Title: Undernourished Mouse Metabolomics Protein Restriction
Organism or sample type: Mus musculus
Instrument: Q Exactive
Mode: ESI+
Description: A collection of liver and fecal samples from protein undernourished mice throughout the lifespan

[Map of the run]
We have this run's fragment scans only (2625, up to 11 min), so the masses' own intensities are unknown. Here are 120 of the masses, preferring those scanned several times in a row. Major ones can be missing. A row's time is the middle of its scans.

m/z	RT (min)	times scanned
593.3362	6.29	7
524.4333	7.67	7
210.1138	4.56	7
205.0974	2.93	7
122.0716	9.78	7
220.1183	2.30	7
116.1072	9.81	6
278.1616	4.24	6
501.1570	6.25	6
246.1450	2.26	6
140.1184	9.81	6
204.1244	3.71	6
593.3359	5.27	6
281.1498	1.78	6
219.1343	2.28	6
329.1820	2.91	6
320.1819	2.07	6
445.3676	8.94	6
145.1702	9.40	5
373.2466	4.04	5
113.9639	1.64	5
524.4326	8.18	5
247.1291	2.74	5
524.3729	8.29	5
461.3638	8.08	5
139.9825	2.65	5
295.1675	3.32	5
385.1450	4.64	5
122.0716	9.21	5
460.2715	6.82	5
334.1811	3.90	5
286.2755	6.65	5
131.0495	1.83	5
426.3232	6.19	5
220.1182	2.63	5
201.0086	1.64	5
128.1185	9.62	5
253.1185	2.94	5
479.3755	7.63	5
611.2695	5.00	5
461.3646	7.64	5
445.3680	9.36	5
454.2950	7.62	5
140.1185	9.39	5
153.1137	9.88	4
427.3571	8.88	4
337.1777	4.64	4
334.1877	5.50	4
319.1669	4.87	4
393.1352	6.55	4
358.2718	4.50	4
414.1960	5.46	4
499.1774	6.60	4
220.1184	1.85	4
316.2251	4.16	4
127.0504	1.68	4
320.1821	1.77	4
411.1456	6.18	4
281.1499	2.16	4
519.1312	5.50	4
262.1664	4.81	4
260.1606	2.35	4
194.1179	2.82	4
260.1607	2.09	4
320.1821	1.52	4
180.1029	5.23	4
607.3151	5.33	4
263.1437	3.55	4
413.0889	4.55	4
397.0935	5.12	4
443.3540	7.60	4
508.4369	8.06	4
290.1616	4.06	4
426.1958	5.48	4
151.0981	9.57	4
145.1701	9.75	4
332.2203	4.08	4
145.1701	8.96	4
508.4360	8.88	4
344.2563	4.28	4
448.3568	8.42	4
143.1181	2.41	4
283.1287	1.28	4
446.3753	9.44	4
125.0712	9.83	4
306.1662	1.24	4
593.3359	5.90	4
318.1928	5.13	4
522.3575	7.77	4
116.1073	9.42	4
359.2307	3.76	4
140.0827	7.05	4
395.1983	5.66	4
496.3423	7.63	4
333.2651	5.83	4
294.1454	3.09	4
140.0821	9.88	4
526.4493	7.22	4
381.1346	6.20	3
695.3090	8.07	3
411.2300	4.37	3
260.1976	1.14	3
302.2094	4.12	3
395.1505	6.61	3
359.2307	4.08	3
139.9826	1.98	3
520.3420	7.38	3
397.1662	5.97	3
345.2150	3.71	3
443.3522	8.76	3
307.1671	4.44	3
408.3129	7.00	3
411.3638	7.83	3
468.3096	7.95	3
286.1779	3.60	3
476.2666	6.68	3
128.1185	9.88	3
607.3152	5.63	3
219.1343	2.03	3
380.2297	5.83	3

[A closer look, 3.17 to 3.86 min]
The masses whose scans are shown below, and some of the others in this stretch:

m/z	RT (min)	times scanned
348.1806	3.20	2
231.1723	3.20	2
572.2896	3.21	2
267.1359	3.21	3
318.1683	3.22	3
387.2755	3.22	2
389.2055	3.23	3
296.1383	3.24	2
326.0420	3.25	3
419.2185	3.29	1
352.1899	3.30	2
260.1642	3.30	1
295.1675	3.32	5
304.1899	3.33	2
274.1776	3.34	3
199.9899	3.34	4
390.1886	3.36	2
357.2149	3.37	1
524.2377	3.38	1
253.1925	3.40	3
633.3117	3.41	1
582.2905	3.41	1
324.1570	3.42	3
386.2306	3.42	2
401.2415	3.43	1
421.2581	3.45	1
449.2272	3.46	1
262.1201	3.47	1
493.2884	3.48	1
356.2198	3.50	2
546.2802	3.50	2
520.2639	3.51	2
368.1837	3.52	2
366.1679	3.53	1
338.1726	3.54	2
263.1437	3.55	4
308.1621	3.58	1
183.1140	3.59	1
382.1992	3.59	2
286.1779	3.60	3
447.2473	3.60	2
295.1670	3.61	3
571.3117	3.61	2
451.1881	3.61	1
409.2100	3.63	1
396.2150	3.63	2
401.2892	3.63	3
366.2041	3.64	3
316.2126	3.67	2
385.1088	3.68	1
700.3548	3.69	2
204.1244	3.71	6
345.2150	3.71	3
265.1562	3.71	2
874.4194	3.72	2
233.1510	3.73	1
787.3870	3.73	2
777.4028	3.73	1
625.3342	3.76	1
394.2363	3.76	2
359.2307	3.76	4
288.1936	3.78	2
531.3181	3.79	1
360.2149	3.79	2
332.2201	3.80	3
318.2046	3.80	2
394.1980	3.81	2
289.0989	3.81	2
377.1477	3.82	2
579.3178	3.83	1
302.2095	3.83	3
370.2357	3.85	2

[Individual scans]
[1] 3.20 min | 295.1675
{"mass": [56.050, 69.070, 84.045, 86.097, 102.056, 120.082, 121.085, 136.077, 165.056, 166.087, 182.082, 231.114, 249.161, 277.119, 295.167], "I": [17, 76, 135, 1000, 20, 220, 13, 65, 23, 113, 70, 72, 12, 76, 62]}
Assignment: Tentatively H-Leu-Tyr-OH, CC(C)CC(N)C(=O)NC(Cc1ccc(O)cc1)C(=O)O or a related isomer (C15H22N2O4, [M+H]+).
Peak formulas, by exact mass:
  69.070 C5H9+
  84.045 C4H6NO+
  86.097 C5H12N+
  120.082 C8H10N+
  136.077 C8H10NO+
  166.087 C9H12NO2+
  182.082 C9H12NO3+
  231.114 C13H15N2O2+
  295.167 C15H23N2O4+ precursor

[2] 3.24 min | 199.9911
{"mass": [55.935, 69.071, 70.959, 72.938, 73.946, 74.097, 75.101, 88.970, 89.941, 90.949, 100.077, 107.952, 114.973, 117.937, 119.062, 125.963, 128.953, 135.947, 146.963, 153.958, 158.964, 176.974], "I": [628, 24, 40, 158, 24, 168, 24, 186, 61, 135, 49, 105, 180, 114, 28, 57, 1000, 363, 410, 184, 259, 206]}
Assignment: Likely inorganic or metal-containing ion.

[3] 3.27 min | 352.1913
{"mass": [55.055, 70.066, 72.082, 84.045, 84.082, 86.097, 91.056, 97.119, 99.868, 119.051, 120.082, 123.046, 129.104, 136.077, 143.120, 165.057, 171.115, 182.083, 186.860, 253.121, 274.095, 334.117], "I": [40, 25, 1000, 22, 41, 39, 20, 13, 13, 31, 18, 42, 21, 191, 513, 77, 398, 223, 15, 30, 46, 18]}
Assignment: Ion C17H26N3O5+, likely [M+H]+ of C17H25N3O5; structure open. A better scan would help confirm this.
Peak formulas, by exact mass:
  55.055 C4H7+
  72.082 C4H10N+
  84.082 C5H10N+
  123.046 C7H7O2+
  136.077 C8H10NO+
  143.120 C7H15N2O+
  171.115 C8H15N2O2+
Structure candidates for C17H25N3O5 [M+H]+, most likely first:
  Val-Ala-Tyr, CC(NC(=O)C(N)C(C)C)C(=O)NC(Cc1ccc(O)cc1)C(=O)O 29%
  Ala-Val-Tyr, CC(N)C(=O)NC(C(=O)NC(Cc1ccc(O)cc1)C(=O)O)C(C)C 3%
  something else 68%

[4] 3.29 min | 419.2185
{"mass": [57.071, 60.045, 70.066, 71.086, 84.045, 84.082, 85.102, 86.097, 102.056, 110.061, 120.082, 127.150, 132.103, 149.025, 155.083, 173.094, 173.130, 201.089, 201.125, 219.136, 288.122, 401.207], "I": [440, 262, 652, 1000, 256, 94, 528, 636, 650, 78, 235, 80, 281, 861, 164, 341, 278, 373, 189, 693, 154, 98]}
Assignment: Ion C17H31N4O8+, likely [M+H]+ of C17H30N4O8; structure open. A better scan would help confirm this.
Peak formulas, by exact mass:
  57.071 C4H9+
  60.045 C2H6NO+
  70.066 C4H8N+
  71.086 C5H11+
  84.045 C4H6NO+
  84.082 C5H10N+
  85.102 C6H13+
  86.097 C5H12N+
  102.056 C4H8NO2+
  110.061 C6H8NO+
  120.082 C8H10N+
  127.150 C9H19+
  132.103 C6H14NO2+
  149.025 C8H5O3+
  155.083 C7H11N2O2+
  173.094 C7H13N2O3+
  173.130 C8H17N2O2+
  201.089 C8H13N2O4+
  201.125 C9H17N2O3+
  219.136 C9H19N2O4+
  401.207 C17H29N4O7+ loss of H2O

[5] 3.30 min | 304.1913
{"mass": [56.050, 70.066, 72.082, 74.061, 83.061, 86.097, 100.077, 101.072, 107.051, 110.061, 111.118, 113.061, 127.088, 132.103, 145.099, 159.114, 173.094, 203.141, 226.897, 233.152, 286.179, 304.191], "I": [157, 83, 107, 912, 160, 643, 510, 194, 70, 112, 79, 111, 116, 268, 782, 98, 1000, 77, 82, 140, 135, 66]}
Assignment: Ion formula probably C18H26NO3+.
Peak formulas, by exact mass:
  56.050 C3H6N+
  70.066 C4H8N+
  72.082 C4H10N+
  74.061 C3H8NO+
  86.097 C5H12N+
  100.077 C5H10NO+
  107.051 C7H7O+
  110.061 C6H8NO+
  111.118 C8H15+
  113.061 C6H9O2+
  132.103 C6H14NO2+
  286.179 C18H24NO2+ loss of H2O
  304.191 C18H26NO3+ precursor

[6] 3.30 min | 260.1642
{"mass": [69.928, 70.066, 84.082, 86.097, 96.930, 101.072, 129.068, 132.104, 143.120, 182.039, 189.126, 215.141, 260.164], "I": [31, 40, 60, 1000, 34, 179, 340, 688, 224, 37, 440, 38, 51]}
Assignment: Fragments with one fitting formula: 143.120 C7H15N2O+, 132.104 C6H14NO2+, 86.097 C5H12N+, 84.082 C5H10N+. Often a marker: 86.097 (leucine or isoleucine immonium); isomers are possible.

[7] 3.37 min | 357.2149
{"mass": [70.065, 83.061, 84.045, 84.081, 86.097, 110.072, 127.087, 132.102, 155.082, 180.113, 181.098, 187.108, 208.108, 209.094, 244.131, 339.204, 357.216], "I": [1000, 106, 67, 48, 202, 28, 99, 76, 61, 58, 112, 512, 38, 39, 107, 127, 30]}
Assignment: Ion C16H29N4O5+, likely [M+H]+ of C16H28N4O5; structure open. Class: Polypeptides.
Peak formulas, by exact mass:
  70.065 C4H8N+
  83.061 C4H7N2+
  84.045 C4H6NO+
  84.081 C5H10N+
  86.097 C5H12N+
  127.087 C6H11N2O+
  132.102 C6H14NO2+
  155.082 C7H11N2O2+
  180.113 C9H14N3O+
  181.098 C9H13N2O2+
  187.108 C8H15N2O3+
  244.131 C10H18N3O4+
  339.204 C16H27N4O4+ loss of H2O
  357.216 C16H29N4O5+ precursor
Structure candidates for C16H28N4O5 [M+H]+, most likely first:
  CCC(C)C(N)C(=O)NCC(=O)N1CCCC1C(=O)NC(C)C(=O)O (in silico) 20%
  something else 80%

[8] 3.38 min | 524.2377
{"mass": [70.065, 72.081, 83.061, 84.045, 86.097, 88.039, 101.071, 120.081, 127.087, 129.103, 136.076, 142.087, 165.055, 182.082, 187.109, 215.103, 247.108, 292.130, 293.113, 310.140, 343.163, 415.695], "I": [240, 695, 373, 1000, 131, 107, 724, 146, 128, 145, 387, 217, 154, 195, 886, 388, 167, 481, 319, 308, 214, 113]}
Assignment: Ion C23H34N5O9+, likely [M+H]+ of C23H33N5O9; structure open. Class: Polypeptides.
Peak formulas, by exact mass:
  70.065 C4H8N+
  72.081 C4H10N+
  83.061 C4H7N2+
  84.045 C4H6NO+
  86.097 C5H12N+
  88.039 C3H6NO2+
  101.071 C4H9N2O+
  120.081 C8H10N+
  127.087 C6H11N2O+
  129.103 C6H13N2O+
  136.076 C8H10NO+
  142.087 C7H12NO2+
  165.055 C9H9O3+
  182.082 C9H12NO3+
  187.109 C8H15N2O3+
  215.103 C9H15N2O4+
  247.108 C13H15N2O3+
  292.130 C14H18N3O4+
  293.113 C14H17N2O5+
  310.140 C14H20N3O5+
  343.163 C14H23N4O6+
Structure candidates for C23H33N5O9 [M+H]+, most likely first:
  CC(C)C(NC(=O)C(N)CC(=O)O)C(=O)NC(CCC(N)=O)C(=O)NC(Cc1ccc(O)cc1)C(=O)O (in silico) 22%
  something else 78%

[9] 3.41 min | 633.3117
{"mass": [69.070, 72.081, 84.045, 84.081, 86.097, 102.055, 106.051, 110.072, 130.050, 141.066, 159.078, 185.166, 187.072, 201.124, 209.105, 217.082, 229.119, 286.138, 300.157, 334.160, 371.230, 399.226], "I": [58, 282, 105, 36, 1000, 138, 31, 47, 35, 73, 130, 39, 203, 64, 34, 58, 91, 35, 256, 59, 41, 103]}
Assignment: Ion C26H45N6O12+, likely [M+H]+ of C26H44N6O12; structure open. Class: Carboxylic acids and derivatives.
Peak formulas, by exact mass:
  69.070 C5H9+
  72.081 C4H10N+
  84.045 C4H6NO+
  86.097 C5H12N+
  102.055 C4H8NO2+
  110.072 C5H8N3+
  141.066 C6H9N2O2+
  159.078 C6H11N2O3+
  201.124 C9H17N2O3+
  300.157 C13H22N3O5+
Structure candidates for C26H44N6O12 [M+H]+, most likely first:
  CCC(C)C(NC(=O)C(CCC(=O)O)NC(=O)CN)C(=O)NC(C(=O)NC(CCC(=O)O)C(=O)NC(CO)C(=O)O)C(C)C (in silico) 15%
  something else 85%

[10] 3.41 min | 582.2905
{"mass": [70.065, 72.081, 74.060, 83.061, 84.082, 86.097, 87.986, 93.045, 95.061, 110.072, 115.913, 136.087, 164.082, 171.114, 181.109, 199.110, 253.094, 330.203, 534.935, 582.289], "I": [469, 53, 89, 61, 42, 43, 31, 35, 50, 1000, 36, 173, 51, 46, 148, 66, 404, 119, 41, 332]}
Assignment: Fragments with one fitting formula: 95.061 C5H7N2+, 83.061 C4H7N2+, 74.060 C3H8NO+, 72.081 C4H10N+, 70.065 C4H8N+. Often a marker: 70.065 (proline immonium); isomers are possible.

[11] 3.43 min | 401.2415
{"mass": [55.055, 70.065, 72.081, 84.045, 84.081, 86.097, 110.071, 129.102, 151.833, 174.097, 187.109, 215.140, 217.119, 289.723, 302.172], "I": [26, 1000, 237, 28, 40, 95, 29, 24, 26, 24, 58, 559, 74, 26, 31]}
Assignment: Ion C18H33N4O6+, likely [M+H]+ of C18H32N4O6; structure open.
Peak formulas, by exact mass:
  70.065 C4H8N+
  72.081 C4H10N+
  84.081 C5H10N+
  86.097 C5H12N+
  187.109 C8H15N2O3+
  215.140 C10H19N2O3+
  217.119 C9H17N2O4+
Structure candidates for C18H32N4O6 [M+H]+, most likely first:
  CC(C)C(N)C(=O)NC(CO)C(=O)N1CCCC1C(=O)NC(C(=O)O)C(C)C (in silico) 7%
  CC(C)C(NC(=O)C1CCCN1C(=O)C(NC(=O)C(N)CO)C(C)C)C(=O)O (in silico) 4%
  something else 89%

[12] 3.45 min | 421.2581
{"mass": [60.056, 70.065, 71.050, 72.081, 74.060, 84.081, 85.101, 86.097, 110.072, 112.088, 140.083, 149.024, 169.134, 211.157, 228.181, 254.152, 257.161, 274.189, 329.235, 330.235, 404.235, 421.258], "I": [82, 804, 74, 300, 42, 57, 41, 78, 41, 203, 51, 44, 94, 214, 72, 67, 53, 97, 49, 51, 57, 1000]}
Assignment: Ion C20H33N6O4+, likely [M+H]+ of C20H32N6O4; structure open.
Peak formulas, by exact mass:
  70.065 C4H8N+
  71.050 C4H7O+
  72.081 C4H10N+
  74.060 C3H8NO+
  84.081 C5H10N+
  85.101 C6H13+
  86.097 C5H12N+
  110.072 C5H8N3+
  112.088 C5H10N3+
  140.083 C6H10N3O+
  149.024 C8H5O3+
  169.134 C9H17N2O+
  211.157 C10H19N4O+
  228.181 C10H22N5O+
  254.152 C12H20N3O3+
  257.161 C11H21N4O3+
  274.189 C11H24N5O3+
  329.235 C19H29N4O+ loss of CH4N2O3
  421.258 C20H33N6O4+ precursor
Structure candidates for C20H32N6O4 [M+H]+, most likely first:
  Arg-Val-Phe, CC(C)C(NC(=O)C(N)CCCN=C(N)N)C(=O)NC(Cc1ccccc1)C(=O)O 44%
  something else 56%

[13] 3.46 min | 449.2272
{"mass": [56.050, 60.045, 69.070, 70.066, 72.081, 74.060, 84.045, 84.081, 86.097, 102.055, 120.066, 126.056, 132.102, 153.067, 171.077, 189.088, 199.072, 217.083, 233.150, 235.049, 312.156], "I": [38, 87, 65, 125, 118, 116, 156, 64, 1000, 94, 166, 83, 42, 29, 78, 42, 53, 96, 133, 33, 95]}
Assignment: Ion C18H33N4O9+, likely [M+H]+ of C18H32N4O9; structure open.
Peak formulas, by exact mass:
  60.045 C2H6NO+
  69.070 C5H9+
  70.066 C4H8N+
  72.081 C4H10N+
  74.060 C3H8NO+
  84.045 C4H6NO+
  84.081 C5H10N+
  86.097 C5H12N+
  102.055 C4H8NO2+
  120.066 C4H10NO3+
  126.056 C6H8NO2+
  132.102 C6H14NO2+
  171.077 C7H11N2O3+
  189.088 C7H13N2O4+
  199.072 C8H11N2O4+
  217.083 C8H13N2O5+
  233.150 C10H21N2O4+
  312.156 C14H22N3O5+
Structure candidates for C18H32N4O9 [M+H]+, most likely first:
  CCC(C)C(NC(=O)C(CO)NC(=O)C(N)CCC(=O)O)C(=O)NC(C(=O)O)C(C)O (in silico) 9%
  CC(C)CC(NC(=O)C(CO)NC(=O)C(N)CCC(=O)O)C(=O)NC(C(=O)O)C(C)O (in silico) 3%
  something else 88%

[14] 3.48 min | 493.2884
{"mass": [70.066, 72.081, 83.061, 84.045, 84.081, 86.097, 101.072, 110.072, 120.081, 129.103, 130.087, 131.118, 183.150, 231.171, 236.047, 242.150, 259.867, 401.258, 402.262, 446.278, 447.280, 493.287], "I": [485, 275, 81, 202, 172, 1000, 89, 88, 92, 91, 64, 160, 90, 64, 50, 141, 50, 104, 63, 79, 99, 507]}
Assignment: Fragments with one fitting formula: 120.081 C8H10N+, 101.072 C4H9N2O+, 86.097 C5H12N+, 84.081 C5H10N+, 84.045 C4H6NO+, 83.061 C4H7N2+, 72.081 C4H10N+, 70.066 C4H8N+. Often a marker: 86.097 (leucine or isoleucine immonium), 84.081 (lysine or pipecolate immonium), 84.045 (glutamate or glutamine fragment); isomers are possible. Formula candidates: C21H41N4O9+ 0.12.

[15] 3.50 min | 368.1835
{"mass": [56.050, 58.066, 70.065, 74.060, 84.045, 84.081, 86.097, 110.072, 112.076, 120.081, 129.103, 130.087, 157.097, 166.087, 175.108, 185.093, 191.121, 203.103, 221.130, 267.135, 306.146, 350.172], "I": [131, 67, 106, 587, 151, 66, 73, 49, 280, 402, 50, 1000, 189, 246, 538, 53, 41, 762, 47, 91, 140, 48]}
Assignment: Tentatively Thr-Thr-Phe, CC(O)C(N)C(=O)NC(C(=O)NC(Cc1ccccc1)C(=O)O)C(C)O or a related isomer (C17H25N3O6, [M+H]+). Class: Polypeptides.
Peak formulas, by exact mass:
  56.050 C3H6N+
  58.066 C3H8N+
  70.065 C4H8N+
  74.060 C3H8NO+
  84.045 C4H6NO+
  84.081 C5H10N+
  86.097 C5H12N+
  110.072 C5H8N3+
  112.076 C6H10NO+
  120.081 C8H10N+
  129.103 C6H13N2O+
  130.087 C6H12NO2+
  157.097 C7H13N2O2+
  166.087 C9H12NO2+
  175.108 C7H15N2O3+
  185.093 C8H13N2O3+
  203.103 C8H15N2O4+
  221.130 C12H17N2O2+
  267.135 C13H19N2O4+
  306.146 C15H20N3O4+ loss of C2H6O2
  350.172 C17H24N3O5+ loss of H2O

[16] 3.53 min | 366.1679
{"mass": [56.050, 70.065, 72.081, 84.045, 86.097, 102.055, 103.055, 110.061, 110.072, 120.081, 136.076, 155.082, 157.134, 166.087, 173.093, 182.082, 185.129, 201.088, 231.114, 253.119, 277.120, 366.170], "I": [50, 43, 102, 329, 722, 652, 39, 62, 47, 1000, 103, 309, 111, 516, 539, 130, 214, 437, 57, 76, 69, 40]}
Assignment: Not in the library, but it fragments like Glu-Val-Phe (CC(C)C(NC(=O)C(N)CCC(=O)O)C(=O)NC(Cc1ccccc1)C(=O)O) offset by -28.0313 = -C2H4. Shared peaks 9, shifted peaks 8. Formula C17H23N3O6, [M+H]+. The link is tentative.
Peak formulas, by exact mass:
  56.050 C3H6N+
  70.065 C4H8N+
  72.081 C4H10N+
  84.045 C4H6NO+
  86.097 C5H12N+
  102.055 C4H8NO2+
  110.061 C6H8NO+
  110.072 C5H8N3+
  120.081 C8H10N+
  136.076 C8H10NO+
  155.082 C7H11N2O2+
  157.134 C8H17N2O+
  166.087 C9H12NO2+
  173.093 C7H13N2O3+
  201.088 C8H13N2O4+
  366.170 C17H24N3O6+ precursor

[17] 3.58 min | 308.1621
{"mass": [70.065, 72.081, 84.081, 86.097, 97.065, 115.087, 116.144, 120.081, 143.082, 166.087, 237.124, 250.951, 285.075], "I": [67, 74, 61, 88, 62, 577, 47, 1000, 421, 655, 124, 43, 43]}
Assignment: Ion C15H22N3O4+, likely [M+H]+ of C15H21N3O4; structure open.
Peak formulas, by exact mass:
  70.065 C4H8N+
  72.081 C4H10N+
  84.081 C5H10N+
  86.097 C5H12N+
  97.065 C6H9O+
  115.087 C5H11N2O+
  116.144 C7H18N+
  120.081 C8H10N+
  143.082 C6H11N2O2+
  166.087 C9H12NO2+
  237.124 C12H17N2O3+ loss of C3H5NO

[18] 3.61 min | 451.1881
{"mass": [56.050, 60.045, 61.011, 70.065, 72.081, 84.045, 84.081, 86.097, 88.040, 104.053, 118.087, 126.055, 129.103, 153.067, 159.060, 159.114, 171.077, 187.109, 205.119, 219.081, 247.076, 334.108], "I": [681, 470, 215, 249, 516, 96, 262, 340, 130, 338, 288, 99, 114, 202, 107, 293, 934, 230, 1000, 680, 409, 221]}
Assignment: Ion C17H31N4O8S+, likely [M+H]+ of C17H30N4O8S; structure open.
Peak formulas, by exact mass:
  56.050 C3H6N+
  60.045 C2H6NO+
  61.011 C2H5S+
  70.065 C4H8N+
  72.081 C4H10N+
  84.045 C4H6NO+
  84.081 C5H10N+
  86.097 C5H12N+
  88.040 C3H6NO2+
  104.053 C4H10NS+
  118.087 C5H12NO2+
  126.055 C6H8NO2+
  129.103 C6H13N2O+
  153.067 C7H9N2O2+
  159.060 C6H11N2OS+
  159.114 C7H15N2O2+
  171.077 C7H11N2O3+
  187.109 C8H15N2O3+
  205.119 C8H17N2O4+
  334.108 C12H20N3O6S+
Structure candidates for C17H30N4O8S [M+H]+, most likely first:
  CSCCC(NC(=O)C(N)CC(=O)O)C(=O)NC(CO)C(=O)NC(C(=O)O)C(C)C (in silico) 19%
  something else 81%

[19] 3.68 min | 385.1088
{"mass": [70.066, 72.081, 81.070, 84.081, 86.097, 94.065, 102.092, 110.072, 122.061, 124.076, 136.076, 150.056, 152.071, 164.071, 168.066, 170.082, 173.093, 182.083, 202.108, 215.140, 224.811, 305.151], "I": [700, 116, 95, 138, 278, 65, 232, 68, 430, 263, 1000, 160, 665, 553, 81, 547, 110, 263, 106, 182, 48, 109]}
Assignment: Precursor loses SO3 to 305.151. Fragments with one fitting formula: 86.097 C5H12N+, 84.081 C5H10N+, 81.070 C6H9+, 72.081 C4H10N+, 70.066 C4H8N+. Often a marker: 86.097 (leucine or isoleucine immonium), 70.066 (proline immonium); isomers are possible. Formula candidates: C16H21N2O7S+ 0.14.

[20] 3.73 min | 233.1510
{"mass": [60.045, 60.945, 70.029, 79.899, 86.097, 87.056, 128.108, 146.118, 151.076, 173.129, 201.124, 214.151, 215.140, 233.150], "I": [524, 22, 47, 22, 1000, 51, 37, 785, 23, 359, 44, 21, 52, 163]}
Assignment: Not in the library, but it fragments like Serylleucine (CC(C)CC(NC(=O)C(N)CO)C(=O)O) offset by +14.0157 = +CH2. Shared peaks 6, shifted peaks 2. Formula C10H20N2O4, [M+H]+. Likely change: one more CH2 (methylated form or homolog). Treat the relationship as a lead only.
Peak formulas, by exact mass:
  60.045 C2H6NO+
  70.029 C3H4NO+
  86.097 C5H12N+
  87.056 C3H7N2O+
  128.108 C7H14NO+
  146.118 C7H16NO2+ loss of C3H5NO2
  173.129 C8H17N2O2+ loss of C2H4O2
  201.124 C9H17N2O3+ loss of CH4O
  215.140 C10H19N2O3+ loss of H2O
  233.150 C10H21N2O4+ precursor

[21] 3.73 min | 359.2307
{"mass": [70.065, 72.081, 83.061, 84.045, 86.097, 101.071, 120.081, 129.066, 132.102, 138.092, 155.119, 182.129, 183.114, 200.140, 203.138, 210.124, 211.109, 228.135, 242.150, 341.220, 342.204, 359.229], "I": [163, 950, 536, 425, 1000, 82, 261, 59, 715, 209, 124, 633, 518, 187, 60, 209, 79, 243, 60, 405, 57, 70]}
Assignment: Ion C16H31N4O5+, likely [M+H]+ of C16H30N4O5; structure open.
Peak formulas, by exact mass:
  70.065 C4H8N+
  72.081 C4H10N+
  83.061 C4H7N2+
  84.045 C4H6NO+
  86.097 C5H12N+
  101.071 C4H9N2O+
  120.081 C8H10N+
  129.066 C5H9N2O2+
  132.102 C6H14NO2+
  138.092 C8H12NO+
  155.119 C8H15N2O+
  182.129 C9H16N3O+
  183.114 C9H15N2O2+
  200.140 C9H18N3O2+
  203.138 C9H19N2O3+
  210.124 C10H16N3O2+
  211.109 C10H15N2O3+
  228.135 C10H18N3O3+
  242.150 C11H20N3O3+
  341.220 C16H29N4O4+ loss of H2O
  342.204 C16H28N3O5+ loss of NH3
  359.229 C16H31N4O5+ precursor
Structure candidates for C16H30N4O5 [M+H]+, most likely first:
  Gln-Val-Leu, CC(C)CC(NC(=O)C(NC(=O)C(N)CCC(N)=O)C(C)C)C(=O)O 16%
  something else 84%

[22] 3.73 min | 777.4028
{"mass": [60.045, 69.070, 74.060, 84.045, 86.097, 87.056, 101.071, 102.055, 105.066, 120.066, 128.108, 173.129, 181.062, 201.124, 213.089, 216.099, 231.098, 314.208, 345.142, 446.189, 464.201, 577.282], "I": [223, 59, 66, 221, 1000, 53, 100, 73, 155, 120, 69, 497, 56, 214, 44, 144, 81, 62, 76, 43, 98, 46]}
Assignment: Ion C32H57N8O14+, likely [M+H]+ of C32H56N8O14; structure open. Class: Carboxylic acids and derivatives.
Peak formulas, by exact mass:
  60.045 C2H6NO+
  69.070 C5H9+
  74.060 C3H8NO+
  84.045 C4H6NO+
  86.097 C5H12N+
  87.056 C3H7N2O+
  101.071 C4H9N2O+
  102.055 C4H8NO2+
  105.066 C3H9N2O2+
  120.066 C4H10NO3+
  128.108 C7H14NO+
  173.129 C8H17N2O2+
  181.062 C8H9N2O3+
  201.124 C9H17N2O3+

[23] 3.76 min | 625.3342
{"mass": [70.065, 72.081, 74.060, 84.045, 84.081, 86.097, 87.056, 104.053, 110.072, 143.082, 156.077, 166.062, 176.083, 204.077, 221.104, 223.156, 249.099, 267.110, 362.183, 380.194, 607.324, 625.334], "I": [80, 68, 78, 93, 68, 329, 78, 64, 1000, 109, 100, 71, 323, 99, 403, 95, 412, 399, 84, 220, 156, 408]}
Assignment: Precursor loses H2O to 607.324. Fragments with one fitting formula: 87.056 C3H7N2O+, 86.097 C5H12N+, 84.081 C5H10N+, 84.045 C4H6NO+, 74.060 C3H8NO+, 72.081 C4H10N+, 70.065 C4H8N+. Often a marker: 86.097 (leucine or isoleucine immonium); isomers are possible. Formula candidates: C31H49N2O11+ 0.23.

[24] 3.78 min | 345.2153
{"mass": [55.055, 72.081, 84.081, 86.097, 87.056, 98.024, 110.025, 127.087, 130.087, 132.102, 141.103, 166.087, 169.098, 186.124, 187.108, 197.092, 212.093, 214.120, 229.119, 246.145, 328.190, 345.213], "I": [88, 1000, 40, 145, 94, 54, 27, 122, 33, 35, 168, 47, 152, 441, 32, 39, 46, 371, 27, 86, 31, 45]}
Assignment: Ion C15H29N4O5+, likely [M+H]+ of C15H28N4O5; structure open. A better scan would help confirm this.
Peak formulas, by exact mass:
  55.055 C4H7+
  72.081 C4H10N+
  86.097 C5H12N+
  87.056 C3H7N2O+
  98.024 C4H4NO2+
  127.087 C6H11N2O+
  141.103 C7H13N2O+
  166.087 C9H12NO2+
  169.098 C8H13N2O2+
  186.124 C8H16N3O2+
  212.093 C10H14NO4+
  214.120 C9H16N3O3+
  246.145 C10H20N3O4+ loss of C5H9NO
  345.213 C15H29N4O5+ precursor
Structure candidates for C15H28N4O5 [M+H]+, most likely first:
  Val-Asn-Ile, CCC(C)C(NC(=O)C(CC(N)=O)NC(=O)C(N)C(C)C)C(=O)O 14%
  Val-Asn-Leu, CC(C)CC(NC(=O)C(CC(N)=O)NC(=O)C(N)C(C)C)C(=O)O 12%
  something else 74%

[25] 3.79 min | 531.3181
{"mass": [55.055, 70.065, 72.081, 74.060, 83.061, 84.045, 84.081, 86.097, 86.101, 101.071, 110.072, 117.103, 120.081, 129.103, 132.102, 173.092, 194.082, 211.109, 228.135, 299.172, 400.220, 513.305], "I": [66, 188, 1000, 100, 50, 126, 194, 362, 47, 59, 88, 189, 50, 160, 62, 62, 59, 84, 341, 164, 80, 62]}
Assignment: Fragments with one fitting formula: 120.081 C8H10N+, 117.103 C5H13N2O+, 101.071 C4H9N2O+, 86.097 C5H12N+, 84.081 C5H10N+, 84.045 C4H6NO+, 83.061 C4H7N2+, 74.060 C3H8NO+, 72.081 C4H10N+, 70.065 C4H8N+, 55.055 C4H7+. Often a marker: 86.097 (leucine or isoleucine immonium), 84.081 (lysine or pipecolate immonium), 70.065 (proline immonium); isomers are possible. Formula candidates: C23H43N6O8+ 0.09.

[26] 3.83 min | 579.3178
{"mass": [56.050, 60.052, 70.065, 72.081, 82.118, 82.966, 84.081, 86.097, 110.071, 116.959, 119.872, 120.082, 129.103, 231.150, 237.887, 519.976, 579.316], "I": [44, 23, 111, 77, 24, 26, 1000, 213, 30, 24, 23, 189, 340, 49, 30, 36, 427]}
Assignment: Ion C30H44N4NaO6+, likely [2M+Na]+ of C15H22N2O3; structure open. Another ion of the same compound would help confirm this.
Peak formulas, by exact mass:
  56.050 C3H6N+
  70.065 C4H8N+
  72.081 C4H10N+
  84.081 C5H10N+
  86.097 C5H12N+
  120.082 C8H10N+
  129.103 C6H13N2O+
  231.150 C14H19N2O+
  579.316 C30H44N4NaO6+ precursor

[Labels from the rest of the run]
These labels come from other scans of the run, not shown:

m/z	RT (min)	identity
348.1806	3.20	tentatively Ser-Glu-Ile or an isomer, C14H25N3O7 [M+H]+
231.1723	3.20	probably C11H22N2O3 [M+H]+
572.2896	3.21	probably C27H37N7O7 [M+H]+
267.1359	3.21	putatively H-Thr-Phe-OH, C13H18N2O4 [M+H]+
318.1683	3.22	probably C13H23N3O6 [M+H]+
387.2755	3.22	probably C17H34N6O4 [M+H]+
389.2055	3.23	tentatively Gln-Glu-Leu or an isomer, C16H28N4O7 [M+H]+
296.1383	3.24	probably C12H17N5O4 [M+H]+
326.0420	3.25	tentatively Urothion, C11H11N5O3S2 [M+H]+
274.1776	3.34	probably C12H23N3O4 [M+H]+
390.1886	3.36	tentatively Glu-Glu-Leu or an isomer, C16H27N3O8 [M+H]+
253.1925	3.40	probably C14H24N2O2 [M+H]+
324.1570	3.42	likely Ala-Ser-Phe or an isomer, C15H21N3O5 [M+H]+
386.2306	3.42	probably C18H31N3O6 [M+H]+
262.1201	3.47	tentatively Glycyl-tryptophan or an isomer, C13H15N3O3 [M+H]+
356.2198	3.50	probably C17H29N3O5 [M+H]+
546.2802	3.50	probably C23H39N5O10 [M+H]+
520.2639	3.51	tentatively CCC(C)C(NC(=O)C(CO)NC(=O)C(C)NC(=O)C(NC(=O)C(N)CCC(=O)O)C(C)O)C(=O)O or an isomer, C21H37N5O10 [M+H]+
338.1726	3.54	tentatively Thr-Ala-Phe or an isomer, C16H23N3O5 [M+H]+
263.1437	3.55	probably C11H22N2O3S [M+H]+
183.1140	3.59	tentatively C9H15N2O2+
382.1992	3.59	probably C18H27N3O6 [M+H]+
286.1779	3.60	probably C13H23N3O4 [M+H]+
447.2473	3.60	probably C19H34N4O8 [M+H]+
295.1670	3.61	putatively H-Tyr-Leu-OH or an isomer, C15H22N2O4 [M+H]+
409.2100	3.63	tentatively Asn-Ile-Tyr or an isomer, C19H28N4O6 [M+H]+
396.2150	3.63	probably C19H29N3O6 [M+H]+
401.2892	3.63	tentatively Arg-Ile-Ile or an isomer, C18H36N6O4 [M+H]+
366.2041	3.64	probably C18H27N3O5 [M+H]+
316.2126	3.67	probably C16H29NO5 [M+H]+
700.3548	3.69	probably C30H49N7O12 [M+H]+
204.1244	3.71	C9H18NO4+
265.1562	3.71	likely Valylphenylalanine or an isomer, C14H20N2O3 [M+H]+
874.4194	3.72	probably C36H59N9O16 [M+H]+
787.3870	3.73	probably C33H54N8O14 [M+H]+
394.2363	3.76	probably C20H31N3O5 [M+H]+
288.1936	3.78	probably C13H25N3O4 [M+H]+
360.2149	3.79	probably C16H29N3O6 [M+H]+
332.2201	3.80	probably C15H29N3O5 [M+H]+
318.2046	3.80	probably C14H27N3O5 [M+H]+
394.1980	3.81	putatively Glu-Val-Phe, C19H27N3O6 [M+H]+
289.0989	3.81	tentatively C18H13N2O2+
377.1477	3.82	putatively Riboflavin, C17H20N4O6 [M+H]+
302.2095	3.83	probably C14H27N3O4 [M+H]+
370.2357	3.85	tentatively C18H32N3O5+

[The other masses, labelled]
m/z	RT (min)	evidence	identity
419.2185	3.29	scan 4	probably C17H30N4O8 [M+H]+
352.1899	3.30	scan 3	probably C17H25N3O5 [M+H]+
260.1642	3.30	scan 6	unknown
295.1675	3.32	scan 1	tentatively H-Leu-Tyr-OH or an isomer, C15H22N2O4 [M+H]+
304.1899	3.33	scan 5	tentatively C18H26NO3+
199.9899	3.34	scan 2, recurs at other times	probably an inorganic or metal-containing ion (perhaps background, or a peak's tail)
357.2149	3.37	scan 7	probably C16H28N4O5 [M+H]+
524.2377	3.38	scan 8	probably C23H33N5O9 [M+H]+
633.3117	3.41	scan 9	probably C26H44N6O12 [M+H]+
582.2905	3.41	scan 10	unknown
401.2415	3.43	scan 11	probably C18H32N4O6 [M+H]+
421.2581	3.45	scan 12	probably C20H32N6O4 [M+H]+
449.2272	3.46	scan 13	probably C18H32N4O9 [M+H]+
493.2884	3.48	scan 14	unknown
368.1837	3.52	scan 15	tentatively Thr-Thr-Phe or an isomer, C17H25N3O6 [M+H]+
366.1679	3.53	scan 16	probably C17H23N3O6 [M+H]+
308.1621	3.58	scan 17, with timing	probably C15H21N3O4 [M+H]+, though it may just be [M+Na]+ of the molecule that gives 286.1779 (C13H23N3O4)
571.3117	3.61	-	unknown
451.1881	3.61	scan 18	probably C17H30N4O8S [M+H]+
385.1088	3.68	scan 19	unknown
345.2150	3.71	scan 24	probably C15H28N4O5 [M+H]+
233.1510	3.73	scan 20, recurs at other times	probably C10H20N2O4 [M+H]+ (perhaps background, or a peak's tail)
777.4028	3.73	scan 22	probably C32H56N8O14 [M+H]+
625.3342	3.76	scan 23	unknown
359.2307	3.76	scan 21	probably C16H30N4O5 [M+H]+
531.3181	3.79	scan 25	unknown
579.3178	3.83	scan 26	probably C15H22N2O3 [2M+Na]+